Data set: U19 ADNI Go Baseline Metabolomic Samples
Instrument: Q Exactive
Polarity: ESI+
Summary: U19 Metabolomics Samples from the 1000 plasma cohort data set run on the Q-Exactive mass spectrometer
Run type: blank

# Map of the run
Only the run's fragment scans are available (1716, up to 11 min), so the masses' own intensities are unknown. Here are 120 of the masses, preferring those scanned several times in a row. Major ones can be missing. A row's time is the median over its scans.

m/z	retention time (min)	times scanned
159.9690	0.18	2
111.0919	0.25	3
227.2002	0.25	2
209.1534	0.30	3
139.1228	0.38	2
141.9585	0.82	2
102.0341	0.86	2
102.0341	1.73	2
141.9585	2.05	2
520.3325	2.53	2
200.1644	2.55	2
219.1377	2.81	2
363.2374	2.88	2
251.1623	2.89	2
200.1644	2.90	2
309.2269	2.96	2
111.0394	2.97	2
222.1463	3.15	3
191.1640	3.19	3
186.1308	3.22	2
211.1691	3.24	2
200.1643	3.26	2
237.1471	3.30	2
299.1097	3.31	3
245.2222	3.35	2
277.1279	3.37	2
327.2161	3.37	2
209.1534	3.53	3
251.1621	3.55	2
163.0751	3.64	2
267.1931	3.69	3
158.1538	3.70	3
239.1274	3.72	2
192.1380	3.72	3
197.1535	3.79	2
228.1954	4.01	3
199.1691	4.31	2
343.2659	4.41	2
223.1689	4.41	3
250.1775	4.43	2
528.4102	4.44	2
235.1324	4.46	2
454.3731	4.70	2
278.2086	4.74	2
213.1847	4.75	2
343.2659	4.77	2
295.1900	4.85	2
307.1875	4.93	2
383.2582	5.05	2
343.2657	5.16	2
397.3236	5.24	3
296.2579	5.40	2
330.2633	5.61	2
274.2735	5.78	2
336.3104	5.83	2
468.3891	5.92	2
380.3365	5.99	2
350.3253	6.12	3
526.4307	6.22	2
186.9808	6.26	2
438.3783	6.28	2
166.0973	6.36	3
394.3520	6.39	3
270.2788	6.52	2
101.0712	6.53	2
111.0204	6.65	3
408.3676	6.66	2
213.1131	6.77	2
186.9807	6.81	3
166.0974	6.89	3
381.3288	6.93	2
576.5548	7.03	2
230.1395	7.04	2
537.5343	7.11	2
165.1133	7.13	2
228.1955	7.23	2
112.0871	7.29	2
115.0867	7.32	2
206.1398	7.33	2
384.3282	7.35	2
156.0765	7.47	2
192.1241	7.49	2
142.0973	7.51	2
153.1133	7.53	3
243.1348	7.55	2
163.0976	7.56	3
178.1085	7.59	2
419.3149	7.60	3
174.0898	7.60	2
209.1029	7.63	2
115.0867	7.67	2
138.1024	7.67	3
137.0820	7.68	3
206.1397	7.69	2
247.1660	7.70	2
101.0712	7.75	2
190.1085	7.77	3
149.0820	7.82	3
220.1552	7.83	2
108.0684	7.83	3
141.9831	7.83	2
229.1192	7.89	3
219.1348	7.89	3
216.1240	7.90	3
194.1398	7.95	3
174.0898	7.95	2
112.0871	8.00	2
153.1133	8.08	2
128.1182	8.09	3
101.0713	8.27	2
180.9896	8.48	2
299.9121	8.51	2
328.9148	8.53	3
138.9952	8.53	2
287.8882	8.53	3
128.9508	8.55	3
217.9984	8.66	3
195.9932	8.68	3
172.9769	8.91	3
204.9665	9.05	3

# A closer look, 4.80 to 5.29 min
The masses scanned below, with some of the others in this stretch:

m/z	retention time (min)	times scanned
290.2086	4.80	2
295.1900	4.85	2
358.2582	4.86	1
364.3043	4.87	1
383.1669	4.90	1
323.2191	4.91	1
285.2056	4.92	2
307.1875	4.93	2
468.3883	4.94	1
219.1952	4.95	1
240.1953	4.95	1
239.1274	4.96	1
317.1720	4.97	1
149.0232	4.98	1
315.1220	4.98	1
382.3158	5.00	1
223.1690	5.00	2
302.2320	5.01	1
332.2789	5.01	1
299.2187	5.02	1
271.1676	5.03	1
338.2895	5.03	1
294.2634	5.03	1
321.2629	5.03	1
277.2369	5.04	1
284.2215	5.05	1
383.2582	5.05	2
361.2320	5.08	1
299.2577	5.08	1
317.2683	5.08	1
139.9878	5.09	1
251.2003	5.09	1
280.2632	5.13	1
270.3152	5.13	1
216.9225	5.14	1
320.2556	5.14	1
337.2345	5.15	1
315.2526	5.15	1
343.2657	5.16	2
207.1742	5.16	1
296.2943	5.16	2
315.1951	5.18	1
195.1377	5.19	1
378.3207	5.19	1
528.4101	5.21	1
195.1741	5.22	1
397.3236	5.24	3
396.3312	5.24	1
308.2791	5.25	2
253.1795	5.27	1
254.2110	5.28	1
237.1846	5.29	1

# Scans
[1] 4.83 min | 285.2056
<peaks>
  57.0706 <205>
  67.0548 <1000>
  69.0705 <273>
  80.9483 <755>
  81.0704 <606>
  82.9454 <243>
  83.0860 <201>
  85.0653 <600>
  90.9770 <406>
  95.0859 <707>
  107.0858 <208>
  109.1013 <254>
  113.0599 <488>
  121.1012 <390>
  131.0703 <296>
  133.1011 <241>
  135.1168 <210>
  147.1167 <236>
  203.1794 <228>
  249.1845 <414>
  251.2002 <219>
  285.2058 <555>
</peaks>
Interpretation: Composition C16H29O4+; not identified further. Confidence 0.99.
Peak formulas, by exact mass:
- 285.2058 precursor
- 249.1845 C16H25O2+ (loss of 2 H2O)
- 203.1794 C15H23+
- 147.1167 C11H15+
- 135.1168 C10H15+
- 133.1011 C10H13+
- 131.0703 C6H11O3+
- 121.1012 C9H13+
- 113.0599 C6H9O2+
- 109.1013 C8H13+
- 107.0858 C8H11+
- 95.0859 C7H11+
- 85.0653 C5H9O+
- 83.0860 C6H11+
- 81.0704 C6H9+
- 69.0705 C5H9+
- 67.0548 C5H7+
- 57.0706 C4H9+

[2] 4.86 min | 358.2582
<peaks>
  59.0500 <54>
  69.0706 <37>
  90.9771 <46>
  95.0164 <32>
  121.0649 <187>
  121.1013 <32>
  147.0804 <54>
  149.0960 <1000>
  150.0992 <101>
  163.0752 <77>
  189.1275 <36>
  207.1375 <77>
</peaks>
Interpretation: Candidate ion formulas, none certain: C19H36NO5+ 0.76. If C19H36NO5+: assigned product ions: 163.0752 C10H11O2+, 149.0960 C10H13O+, 147.0804 C10H11O+, 121.0649 C8H9O+, 59.0500 C3H7O+. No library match.

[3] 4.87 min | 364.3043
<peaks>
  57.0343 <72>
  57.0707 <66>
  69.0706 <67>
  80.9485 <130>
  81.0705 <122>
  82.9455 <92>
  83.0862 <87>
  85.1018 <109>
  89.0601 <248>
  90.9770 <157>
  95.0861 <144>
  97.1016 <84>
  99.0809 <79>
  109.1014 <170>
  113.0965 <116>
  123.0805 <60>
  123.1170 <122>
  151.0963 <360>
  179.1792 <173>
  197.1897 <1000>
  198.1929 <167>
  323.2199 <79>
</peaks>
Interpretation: Likely formula C19H38O5 ([M+NH4]+, ion C19H42NO5+). Confidence 0.81.
Peak formulas, by exact mass:
- 197.1897 C13H25O+
- 179.1792 C13H23+
- 151.0963 C6H15O4+
- 123.1170 C9H15+
- 123.0805 C8H11O+
- 113.0965 C7H13O+
- 109.1014 C8H13+
- 99.0809 C6H11O+
- 97.1016 C7H13+
- 95.0861 C7H11+
- 85.1018 C6H13+
- 83.0862 C6H11+
- 81.0705 C6H9+
- 69.0706 C5H9+
- 57.0707 C4H9+
- 57.0343 C3H5O+

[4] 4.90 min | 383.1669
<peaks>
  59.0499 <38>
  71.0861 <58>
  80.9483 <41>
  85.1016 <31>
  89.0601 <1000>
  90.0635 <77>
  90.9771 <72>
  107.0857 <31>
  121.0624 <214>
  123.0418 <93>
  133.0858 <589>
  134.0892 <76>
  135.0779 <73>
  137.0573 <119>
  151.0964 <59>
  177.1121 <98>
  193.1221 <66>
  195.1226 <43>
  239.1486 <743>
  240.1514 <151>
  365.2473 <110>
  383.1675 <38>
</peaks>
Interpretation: Tentative composition C17H28NaO8+. Another ion of the same compound would help confirm this. Confidence 0.51.
Peak formulas, by exact mass:
- 383.1675 precursor
- 239.1486 C10H23O6+
- 195.1226 C8H19O5+
- 193.1221 C12H17O2+
- 177.1121 C8H17O4+
- 151.0964 C6H15O4+
- 137.0573 C6H10NaO2+
- 135.0779 C7H12NaO+
- 133.0858 C6H13O3+
- 123.0418 C5H8NaO2+
- 121.0624 C6H10NaO+
- 89.0601 C4H9O2+
- 71.0861 C5H11+

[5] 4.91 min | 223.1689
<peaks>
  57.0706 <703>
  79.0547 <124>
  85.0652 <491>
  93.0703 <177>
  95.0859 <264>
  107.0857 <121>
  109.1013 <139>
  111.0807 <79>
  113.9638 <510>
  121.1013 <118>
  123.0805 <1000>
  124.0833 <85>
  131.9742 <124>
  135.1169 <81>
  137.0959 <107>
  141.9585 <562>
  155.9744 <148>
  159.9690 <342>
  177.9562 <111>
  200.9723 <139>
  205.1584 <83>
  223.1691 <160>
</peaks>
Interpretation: Composition C14H23O2+; not identified further. Confidence 1.00.
Peak formulas, by exact mass:
- 223.1691 precursor
- 205.1584 C14H21O+ (loss of H2O)
- 137.0959 C9H13O+ (loss of C5H10O)
- 135.1169 C10H15+ (loss of C4H8O2)
- 123.0805 C8H11O+
- 121.1013 C9H13+
- 111.0807 C7H11O+
- 109.1013 C8H13+
- 107.0857 C8H11+
- 95.0859 C7H11+
- 93.0703 C7H9+
- 85.0652 C5H9O+
- 79.0547 C6H7+
- 57.0706 C4H9+

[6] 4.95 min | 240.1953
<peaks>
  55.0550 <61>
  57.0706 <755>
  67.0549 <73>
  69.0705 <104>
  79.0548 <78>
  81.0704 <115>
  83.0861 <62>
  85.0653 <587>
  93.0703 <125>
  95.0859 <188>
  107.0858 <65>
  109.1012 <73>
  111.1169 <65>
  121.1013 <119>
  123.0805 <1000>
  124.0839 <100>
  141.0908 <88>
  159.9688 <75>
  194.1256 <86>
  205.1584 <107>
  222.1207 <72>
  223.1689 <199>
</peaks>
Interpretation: Likely formula C14H22O2 ([M+NH4]+, ion C14H26NO2+). Confidence 0.98.
Peak formulas, by exact mass:
- 223.1689 C14H23O2+ (loss of NH3)
- 205.1584 C14H21O+ (loss of H2O + NH3)
- 141.0908 C8H13O2+ (loss of C6H13N)
- 123.0805 C8H11O+
- 121.1013 C9H13+
- 111.1169 C8H15+
- 109.1012 C8H13+
- 107.0858 C8H11+
- 95.0859 C7H11+
- 93.0703 C7H9+
- 85.0653 C5H9O+
- 83.0861 C6H11+
- 81.0704 C6H9+
- 79.0548 C6H7+
- 69.0705 C5H9+
- 67.0549 C5H7+
- 57.0706 C4H9+
- 55.0550 C4H7+

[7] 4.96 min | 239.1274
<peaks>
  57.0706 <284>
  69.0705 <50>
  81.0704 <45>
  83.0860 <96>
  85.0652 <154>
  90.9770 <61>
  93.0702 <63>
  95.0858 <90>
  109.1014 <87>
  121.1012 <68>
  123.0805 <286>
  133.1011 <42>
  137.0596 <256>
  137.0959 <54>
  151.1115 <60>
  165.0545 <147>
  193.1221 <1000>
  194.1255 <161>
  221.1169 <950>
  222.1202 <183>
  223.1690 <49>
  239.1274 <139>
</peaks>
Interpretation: Composition C13H19O4+; not identified further. Confidence 1.00.
Peak formulas, by exact mass:
- 239.1274 precursor
- 221.1169 C13H17O3+ (loss of H2O)
- 193.1221 C12H17O2+ (loss of CH2O2)
- 165.0545 C9H9O3+ (loss of C4H10O)
- 151.1115 C10H15O+ (loss of C3H4O3)
- 137.0959 C9H13O+
- 137.0596 C8H9O2+
- 133.1011 C10H13+
- 123.0805 C8H11O+
- 121.1012 C9H13+
- 109.1014 C8H13+
- 95.0858 C7H11+
- 93.0702 C7H9+
- 85.0652 C5H9O+
- 83.0860 C6H11+
- 81.0704 C6H9+
- 69.0705 C5H9+
- 57.0706 C4H9+

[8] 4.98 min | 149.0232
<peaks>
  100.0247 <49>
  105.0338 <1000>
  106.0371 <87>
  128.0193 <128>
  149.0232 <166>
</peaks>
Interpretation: Composition C8H5O3+; not identified further. Confidence 0.96.
Peak formulas, by exact mass:
- 149.0232 precursor
- 105.0338 C7H5O+ (loss of CO2)

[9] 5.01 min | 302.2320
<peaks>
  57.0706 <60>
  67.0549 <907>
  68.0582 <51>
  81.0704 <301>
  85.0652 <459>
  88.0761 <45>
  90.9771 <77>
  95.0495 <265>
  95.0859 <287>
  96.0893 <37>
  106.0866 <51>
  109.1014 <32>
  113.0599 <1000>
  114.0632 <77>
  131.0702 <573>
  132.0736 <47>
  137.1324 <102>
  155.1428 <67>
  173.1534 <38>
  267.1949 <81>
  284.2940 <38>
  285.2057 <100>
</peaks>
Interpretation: Composition C16H32NO4+; not identified further. Confidence 1.00.
Peak formulas, by exact mass:
- 285.2057 C16H29O4+ (loss of NH3)
- 155.1428 C10H19O+
- 137.1324 C10H17+
- 131.0702 C6H11O3+
- 113.0599 C6H9O2+
- 95.0859 C7H11+
- 95.0495 C6H7O+
- 85.0652 C5H9O+
- 81.0704 C6H9+
- 67.0549 C5H7+
- 57.0706 C4H9+

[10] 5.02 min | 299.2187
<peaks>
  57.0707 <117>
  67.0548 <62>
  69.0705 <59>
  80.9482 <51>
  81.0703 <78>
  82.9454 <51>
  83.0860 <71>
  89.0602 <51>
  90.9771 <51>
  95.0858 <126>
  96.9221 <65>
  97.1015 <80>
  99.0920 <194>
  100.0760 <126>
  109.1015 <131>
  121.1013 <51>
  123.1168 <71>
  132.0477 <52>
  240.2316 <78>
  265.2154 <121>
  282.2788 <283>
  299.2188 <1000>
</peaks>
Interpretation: Likely formula C15H32O4 ([M+Na]+, ion C15H32NaO4+). Confidence 0.91. Likely class: Organooxygen compounds. Another ion of the same compound would help confirm this.
Peak formulas, by exact mass:
- 299.2188 precursor
- 123.1168 C9H15+
- 121.1013 C9H13+
- 109.1015 C8H13+
- 97.1015 C7H13+
- 95.0858 C7H11+
- 83.0860 C6H11+
- 81.0703 C6H9+
- 69.0705 C5H9+
- 67.0548 C5H7+
- 57.0707 C4H9+

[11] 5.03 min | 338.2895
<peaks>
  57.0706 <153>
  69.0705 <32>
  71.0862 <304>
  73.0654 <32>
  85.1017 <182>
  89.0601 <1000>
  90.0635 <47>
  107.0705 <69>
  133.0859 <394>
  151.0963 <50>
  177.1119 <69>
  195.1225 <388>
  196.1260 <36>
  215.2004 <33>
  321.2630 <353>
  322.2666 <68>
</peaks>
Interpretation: Likely formula C17H36O5 ([M+NH4]+, ion C17H40NO5+). Confidence 1.00. Likely class: Organooxygen compounds.
Ranked candidates for C17H36O5 [M+NH4]+:
- 2-[2-[2-(2-nonoxyethoxy)ethoxy]ethoxy]ethanol, CCCCCCCCCOCCOCCOCCOCCO: 0.29
- 2-[2-[2-[2-(7-methyloctoxy)ethoxy]ethoxy]ethoxy]ethanol, CC(C)CCCCCCOCCOCCOCCOCCO: 0.18
- 2-[2-[2-[2-(6-methyloctoxy)ethoxy]ethoxy]ethoxy]ethanol, CCC(C)CCCCCOCCOCCOCCOCCO: 0.09
- other: 0.44
Peak formulas, by exact mass:
- 321.2630 C17H37O5+ (loss of NH3)
- 195.1225 C8H19O5+
- 151.0963 C6H15O4+
- 107.0705 C4H11O3+
- 85.1017 C6H13+
- 71.0862 C5H11+
- 57.0706 C4H9+

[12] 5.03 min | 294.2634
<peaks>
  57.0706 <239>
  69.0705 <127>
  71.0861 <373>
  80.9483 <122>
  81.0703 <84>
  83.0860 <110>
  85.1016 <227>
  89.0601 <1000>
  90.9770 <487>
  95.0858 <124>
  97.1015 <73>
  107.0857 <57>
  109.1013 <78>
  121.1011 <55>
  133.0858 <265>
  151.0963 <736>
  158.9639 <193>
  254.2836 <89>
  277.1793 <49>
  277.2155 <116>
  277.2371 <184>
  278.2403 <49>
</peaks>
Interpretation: Comes out with scan 10, and together they fit one molecule, C15H32O4, as [M+Na]+ there and [M+NH4]+ here. That would make the ion C15H36NO4+.
Ranked candidates for C15H32O4 [M+NH4]+:
- 2-[2-(2-nonoxyethoxy)ethoxy]ethanol, CCCCCCCCCOCCOCCOCCO: 0.49
- 2-[2-[2-(7-methyloctoxy)ethoxy]ethoxy]ethanol, CC(C)CCCCCCOCCOCCOCCO: 0.04
- 2-[2-[2-(6-methyloctoxy)ethoxy]ethoxy]ethanol, CCC(C)CCCCCOCCOCCOCCO: 0.04
- other: 0.43
Peak formulas, by exact mass:
- 277.2371 C15H33O4+ (loss of NH3)
- 151.0963 C6H15O4+
- 121.1011 C9H13+
- 109.1013 C8H13+
- 107.0857 C8H11+
- 97.1015 C7H13+
- 95.0858 C7H11+
- 85.1016 C6H13+
- 83.0860 C6H11+
- 81.0703 C6H9+
- 71.0861 C5H11+
- 69.0705 C5H9+
- 57.0706 C4H9+

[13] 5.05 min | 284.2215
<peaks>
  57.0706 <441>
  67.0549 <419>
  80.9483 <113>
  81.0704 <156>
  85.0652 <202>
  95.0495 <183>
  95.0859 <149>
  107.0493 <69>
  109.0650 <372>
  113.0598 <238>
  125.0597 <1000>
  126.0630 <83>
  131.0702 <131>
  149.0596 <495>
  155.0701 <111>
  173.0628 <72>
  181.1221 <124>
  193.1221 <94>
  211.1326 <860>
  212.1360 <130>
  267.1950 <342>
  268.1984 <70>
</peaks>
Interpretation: Likely formula C16H26O3 ([M+NH4]+, ion C16H30NO3+). Confidence 0.97.
Peak formulas, by exact mass:
- 267.1950 C16H27O3+ (loss of NH3)
- 211.1326 C12H19O3+ (loss of C4H11N)
- 181.1221 C11H17O2+
- 155.0701 C8H11O3+
- 149.0596 C9H9O2+
- 131.0702 C6H11O3+
- 125.0597 C7H9O2+
- 113.0598 C6H9O2+
- 109.0650 C7H9O+
- 107.0493 C7H7O+
- 95.0859 C7H11+
- 95.0495 C6H7O+
- 85.0652 C5H9O+
- 81.0704 C6H9+
- 67.0549 C5H7+
- 57.0706 C4H9+

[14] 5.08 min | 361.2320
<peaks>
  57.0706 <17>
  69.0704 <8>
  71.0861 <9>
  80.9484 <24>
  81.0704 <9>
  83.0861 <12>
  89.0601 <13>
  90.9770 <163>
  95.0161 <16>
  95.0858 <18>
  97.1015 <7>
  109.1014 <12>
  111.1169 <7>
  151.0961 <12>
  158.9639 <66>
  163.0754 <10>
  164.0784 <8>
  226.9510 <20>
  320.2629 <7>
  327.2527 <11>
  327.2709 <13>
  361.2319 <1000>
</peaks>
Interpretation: Small ions: 109.1014 C8H13+, 95.0858 C7H11+, 89.0601 C4H9O2+, 83.0861 C6H11+, 81.0704 C6H9+, 71.0861 C5H11+, 69.0704 C5H9+, 57.0706 C4H9+. No formula scored well. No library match.

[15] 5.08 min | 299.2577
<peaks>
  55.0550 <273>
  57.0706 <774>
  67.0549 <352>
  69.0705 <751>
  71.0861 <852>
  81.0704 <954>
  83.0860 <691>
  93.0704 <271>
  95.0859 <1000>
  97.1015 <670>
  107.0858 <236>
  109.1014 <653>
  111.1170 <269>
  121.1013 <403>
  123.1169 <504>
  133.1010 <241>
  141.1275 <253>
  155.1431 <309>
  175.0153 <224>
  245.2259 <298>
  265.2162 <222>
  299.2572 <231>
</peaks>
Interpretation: Composition C18H35O3+; not identified further. Confidence 1.00. Likely class: Fatty Acyls.
Peak formulas, by exact mass:
- 299.2572 precursor
- 265.2162 C17H29O2+
- 245.2259 C18H29+ (loss of 3 H2O)
- 155.1431 C10H19O+
- 141.1275 C9H17O+
- 133.1010 C10H13+
- 123.1169 C9H15+
- 121.1013 C9H13+
- 111.1170 C8H15+
- 109.1014 C8H13+
- 107.0858 C8H11+
- 97.1015 C7H13+
- 95.0859 C7H11+
- 93.0704 C7H9+
- 83.0860 C6H11+
- 81.0704 C6H9+
- 71.0861 C5H11+
- 69.0705 C5H9+
- 67.0549 C5H7+
- 57.0706 C4H9+
- 55.0550 C4H7+

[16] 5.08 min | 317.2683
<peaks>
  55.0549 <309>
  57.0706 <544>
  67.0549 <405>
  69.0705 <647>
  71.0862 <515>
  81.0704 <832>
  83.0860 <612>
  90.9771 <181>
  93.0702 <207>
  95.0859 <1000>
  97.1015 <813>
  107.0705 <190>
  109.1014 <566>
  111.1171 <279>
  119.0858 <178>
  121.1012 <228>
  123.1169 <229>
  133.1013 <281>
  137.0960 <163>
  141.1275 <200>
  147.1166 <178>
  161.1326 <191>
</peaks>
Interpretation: Tentative: 9,10-Dihydroxystearic acid (C18H36O4, [M+H]+), CCCCCCCCC(O)C(O)CCCCCCCC(=O)O, or a close isomer. Chain, branch and double-bond positions are not determined. Class: Lipids and lipid-like molecules > Fatty Acyls.
Peak formulas, by exact mass:
- 109.1014 C8H13+
- 97.1015 C7H13+
- 95.0859 C7H11+
- 83.0860 C6H11+
- 81.0704 C6H9+
- 71.0862 C5H11+
- 69.0705 C5H9+
- 67.0549 C5H7+
- 57.0706 C4H9+
- 55.0549 C4H7+

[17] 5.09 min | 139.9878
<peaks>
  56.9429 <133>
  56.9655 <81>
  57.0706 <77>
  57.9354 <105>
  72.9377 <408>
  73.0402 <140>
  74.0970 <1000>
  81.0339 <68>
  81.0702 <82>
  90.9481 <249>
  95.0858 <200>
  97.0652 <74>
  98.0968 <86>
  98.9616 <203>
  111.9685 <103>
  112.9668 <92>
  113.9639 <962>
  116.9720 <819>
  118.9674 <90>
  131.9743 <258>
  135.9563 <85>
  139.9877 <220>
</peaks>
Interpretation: No formula scored well. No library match.

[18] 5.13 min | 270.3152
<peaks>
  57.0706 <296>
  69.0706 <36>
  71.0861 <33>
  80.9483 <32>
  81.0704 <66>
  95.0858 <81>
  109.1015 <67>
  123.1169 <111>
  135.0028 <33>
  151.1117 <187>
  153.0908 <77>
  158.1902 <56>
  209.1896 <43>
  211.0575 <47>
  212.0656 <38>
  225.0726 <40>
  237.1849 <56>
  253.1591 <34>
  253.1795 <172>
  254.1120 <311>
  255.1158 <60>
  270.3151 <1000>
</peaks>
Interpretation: Composition C18H40N+; not identified further.

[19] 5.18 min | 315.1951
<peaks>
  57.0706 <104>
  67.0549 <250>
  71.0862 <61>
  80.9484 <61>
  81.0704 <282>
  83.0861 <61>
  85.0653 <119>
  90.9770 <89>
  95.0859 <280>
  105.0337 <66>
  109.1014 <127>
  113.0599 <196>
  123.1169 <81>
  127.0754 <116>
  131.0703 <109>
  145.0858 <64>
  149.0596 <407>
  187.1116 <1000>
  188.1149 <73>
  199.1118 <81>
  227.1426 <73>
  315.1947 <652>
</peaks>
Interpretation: Composition C20H27O3+; not identified further. Confidence 1.00.
Peak formulas, by exact mass:
- 315.1947 precursor
- 227.1426 C16H19O+ (loss of C4H8O2)
- 199.1118 C14H15O+
- 187.1116 C13H15O+
- 149.0596 C9H9O2+
- 145.0858 C7H13O3+
- 131.0703 C6H11O3+
- 127.0754 C7H11O2+
- 123.1169 C9H15+
- 113.0599 C6H9O2+
- 109.1014 C8H13+
- 105.0337 C7H5O+
- 95.0859 C7H11+
- 85.0653 C5H9O+
- 83.0861 C6H11+
- 81.0704 C6H9+
- 71.0862 C5H11+
- 67.0549 C5H7+
- 57.0706 C4H9+

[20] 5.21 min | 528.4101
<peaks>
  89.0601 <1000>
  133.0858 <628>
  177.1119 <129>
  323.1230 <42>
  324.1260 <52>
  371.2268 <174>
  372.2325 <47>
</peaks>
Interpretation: Likely formula C26H54O9 ([M+NH4]+, ion C26H58NO9+). Confidence 0.98. Likely class: Organooxygen compounds.
Ranked candidates for C26H54O9 [M+NH4]+:
- CCCCCCCCCCOCCOCCOCCOCCOCCOCCOCCOCCO: 0.12
- CCCCCCC(CCC)OCCOCCOCCOCCOCCOCCOCCOCCO: 0.07
- CCCCCCCCC(C)OCCOCCOCCOCCOCCOCCOCCOCCO (in silico): 0.04
- other: 0.77
Peak formulas, by exact mass:
- 371.2268 C16H35O9+
- 177.1119 C8H17O4+
- 133.0858 C6H13O3+
- 89.0601 C4H9O2+

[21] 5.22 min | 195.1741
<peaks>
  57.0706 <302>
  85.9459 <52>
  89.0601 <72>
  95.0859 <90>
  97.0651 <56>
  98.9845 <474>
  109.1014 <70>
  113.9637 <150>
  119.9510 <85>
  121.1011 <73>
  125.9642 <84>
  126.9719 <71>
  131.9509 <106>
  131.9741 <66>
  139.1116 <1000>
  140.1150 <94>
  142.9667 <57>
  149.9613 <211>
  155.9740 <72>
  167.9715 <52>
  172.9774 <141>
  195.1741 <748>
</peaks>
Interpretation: Likely formula C13H22O ([M+H]+, ion C13H23O+). Confidence 0.90.
Peak formulas, by exact mass:
- 195.1741 precursor
- 139.1116 C9H15O+ (loss of C4H8)
- 121.1011 C9H13+ (loss of C4H10O)
- 109.1014 C8H13+ (loss of C5H10O)
- 97.0651 C6H9O+ (loss of C7H14)
- 95.0859 C7H11+
- 57.0706 C4H9+

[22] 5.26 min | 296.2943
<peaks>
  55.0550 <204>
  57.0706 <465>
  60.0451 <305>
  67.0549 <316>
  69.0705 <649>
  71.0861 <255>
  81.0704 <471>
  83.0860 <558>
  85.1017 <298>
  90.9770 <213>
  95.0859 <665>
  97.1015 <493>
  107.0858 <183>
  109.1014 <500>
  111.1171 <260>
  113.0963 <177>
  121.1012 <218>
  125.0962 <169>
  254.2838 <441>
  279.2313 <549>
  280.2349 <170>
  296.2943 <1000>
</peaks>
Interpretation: Composition C19H38NO+; not identified further. Confidence 0.99.
Peak formulas, by exact mass:
- 296.2943 precursor
- 254.2838 C17H36N+ (loss of C2H2O)
- 125.0962 C8H13O+
- 121.1012 C9H13+
- 113.0963 C7H13O+
- 111.1171 C8H15+
- 109.1014 C8H13+
- 107.0858 C8H11+
- 97.1015 C7H13+
- 95.0859 C7H11+
- 85.1017 C6H13+
- 83.0860 C6H11+
- 81.0704 C6H9+
- 71.0861 C5H11+
- 69.0705 C5H9+
- 67.0549 C5H7+
- 60.0451 C2H6NO+
- 57.0706 C4H9+
- 55.0550 C4H7+

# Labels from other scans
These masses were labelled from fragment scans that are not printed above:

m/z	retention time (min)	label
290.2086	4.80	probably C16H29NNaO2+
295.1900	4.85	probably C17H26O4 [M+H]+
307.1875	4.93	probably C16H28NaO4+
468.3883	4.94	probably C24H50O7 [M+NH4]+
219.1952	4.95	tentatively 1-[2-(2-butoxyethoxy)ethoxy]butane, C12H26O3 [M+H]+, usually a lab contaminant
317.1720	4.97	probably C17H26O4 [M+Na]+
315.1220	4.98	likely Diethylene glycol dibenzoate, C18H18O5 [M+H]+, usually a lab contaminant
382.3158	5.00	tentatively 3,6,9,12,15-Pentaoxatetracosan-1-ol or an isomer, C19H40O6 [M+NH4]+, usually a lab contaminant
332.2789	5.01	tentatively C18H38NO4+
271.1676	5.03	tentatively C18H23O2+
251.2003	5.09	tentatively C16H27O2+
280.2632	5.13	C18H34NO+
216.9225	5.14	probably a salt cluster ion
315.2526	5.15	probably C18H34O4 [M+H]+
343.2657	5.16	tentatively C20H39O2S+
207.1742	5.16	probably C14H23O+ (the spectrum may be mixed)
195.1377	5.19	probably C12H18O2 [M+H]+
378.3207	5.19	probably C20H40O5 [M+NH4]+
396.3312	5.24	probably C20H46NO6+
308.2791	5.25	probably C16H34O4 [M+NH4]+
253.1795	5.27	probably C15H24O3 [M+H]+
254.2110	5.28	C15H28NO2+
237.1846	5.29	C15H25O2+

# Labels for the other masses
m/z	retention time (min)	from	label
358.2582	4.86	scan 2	no label
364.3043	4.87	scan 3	probably C19H38O5 [M+NH4]+
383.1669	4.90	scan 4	tentatively C17H28NaO8+
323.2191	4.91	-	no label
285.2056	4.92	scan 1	C16H29O4+
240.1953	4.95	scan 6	probably C14H22O2 [M+NH4]+
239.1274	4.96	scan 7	C13H19O4+
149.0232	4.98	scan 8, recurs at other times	C8H5O3+ (perhaps background, or a peak's tail)
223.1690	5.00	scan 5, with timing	probably [M+H]+ of the molecule that gives 240.1953 (C14H22O2)
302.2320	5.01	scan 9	C16H32NO4+
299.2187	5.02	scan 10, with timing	probably [M+Na]+ of the molecule that gives 294.2634 (C15H32O4)
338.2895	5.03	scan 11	probably C17H36O5 [M+NH4]+
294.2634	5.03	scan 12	probably C15H32O4 [M+NH4]+
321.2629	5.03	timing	probably [M+H]+ of the molecule that gives 338.2895 (C17H36O5)
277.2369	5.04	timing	probably [M+H]+ of the molecule that gives 294.2634 (C15H32O4)
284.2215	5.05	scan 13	probably C16H26O3 [M+NH4]+
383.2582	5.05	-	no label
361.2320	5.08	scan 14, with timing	probably [M+2Na-H]+ of the molecule that gives 317.2683 (tentatively 9,10-Dihydroxystearic acid or an isomer)
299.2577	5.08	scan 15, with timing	probably [M+H-H2O]+ of the molecule that gives 317.2683 (tentatively 9,10-Dihydroxystearic acid or an isomer)
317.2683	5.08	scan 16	tentatively 9,10-Dihydroxystearic acid or an isomer, C18H36O4 [M+H]+
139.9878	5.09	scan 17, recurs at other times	no label (perhaps background, or a peak's tail)
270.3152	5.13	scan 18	probably C18H40N+
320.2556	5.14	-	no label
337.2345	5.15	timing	probably [M+Na]+ of the molecule that gives 315.2526 (C18H34O4)
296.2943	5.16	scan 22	C19H38NO+
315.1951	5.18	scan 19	C20H27O3+
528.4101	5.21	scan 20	probably C26H54O9 [M+NH4]+
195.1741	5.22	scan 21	probably C13H22O [M+H]+
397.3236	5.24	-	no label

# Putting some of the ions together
- At 4.95 min, 2 masses probably come from one molecule, C14H22O2: 240.1953 [M+NH4]+ and 223.1690 [M+H]+.
- At 5.03 min, 2 masses probably come from one molecule, C17H36O5: 338.2895 [M+NH4]+ and 321.2629 [M+H]+.
- At 5.03 min, 3 masses probably come from one molecule, C15H32O4: 294.2634 [M+NH4]+, 277.2369 [M+H]+ and 299.2187 [M+Na]+.
- At 5.08 min, 3 masses probably come from one molecule, tentatively 9,10-Dihydroxystearic acid or an isomer (C18H36O4): 317.2683 [M+H]+, 299.2577 [M+H-H2O]+ and 361.2320 [M+2Na-H]+.
- At 5.15 min, 2 masses probably come from one molecule, C18H34O4: 315.2526 [M+H]+ and 337.2345 [M+Na]+.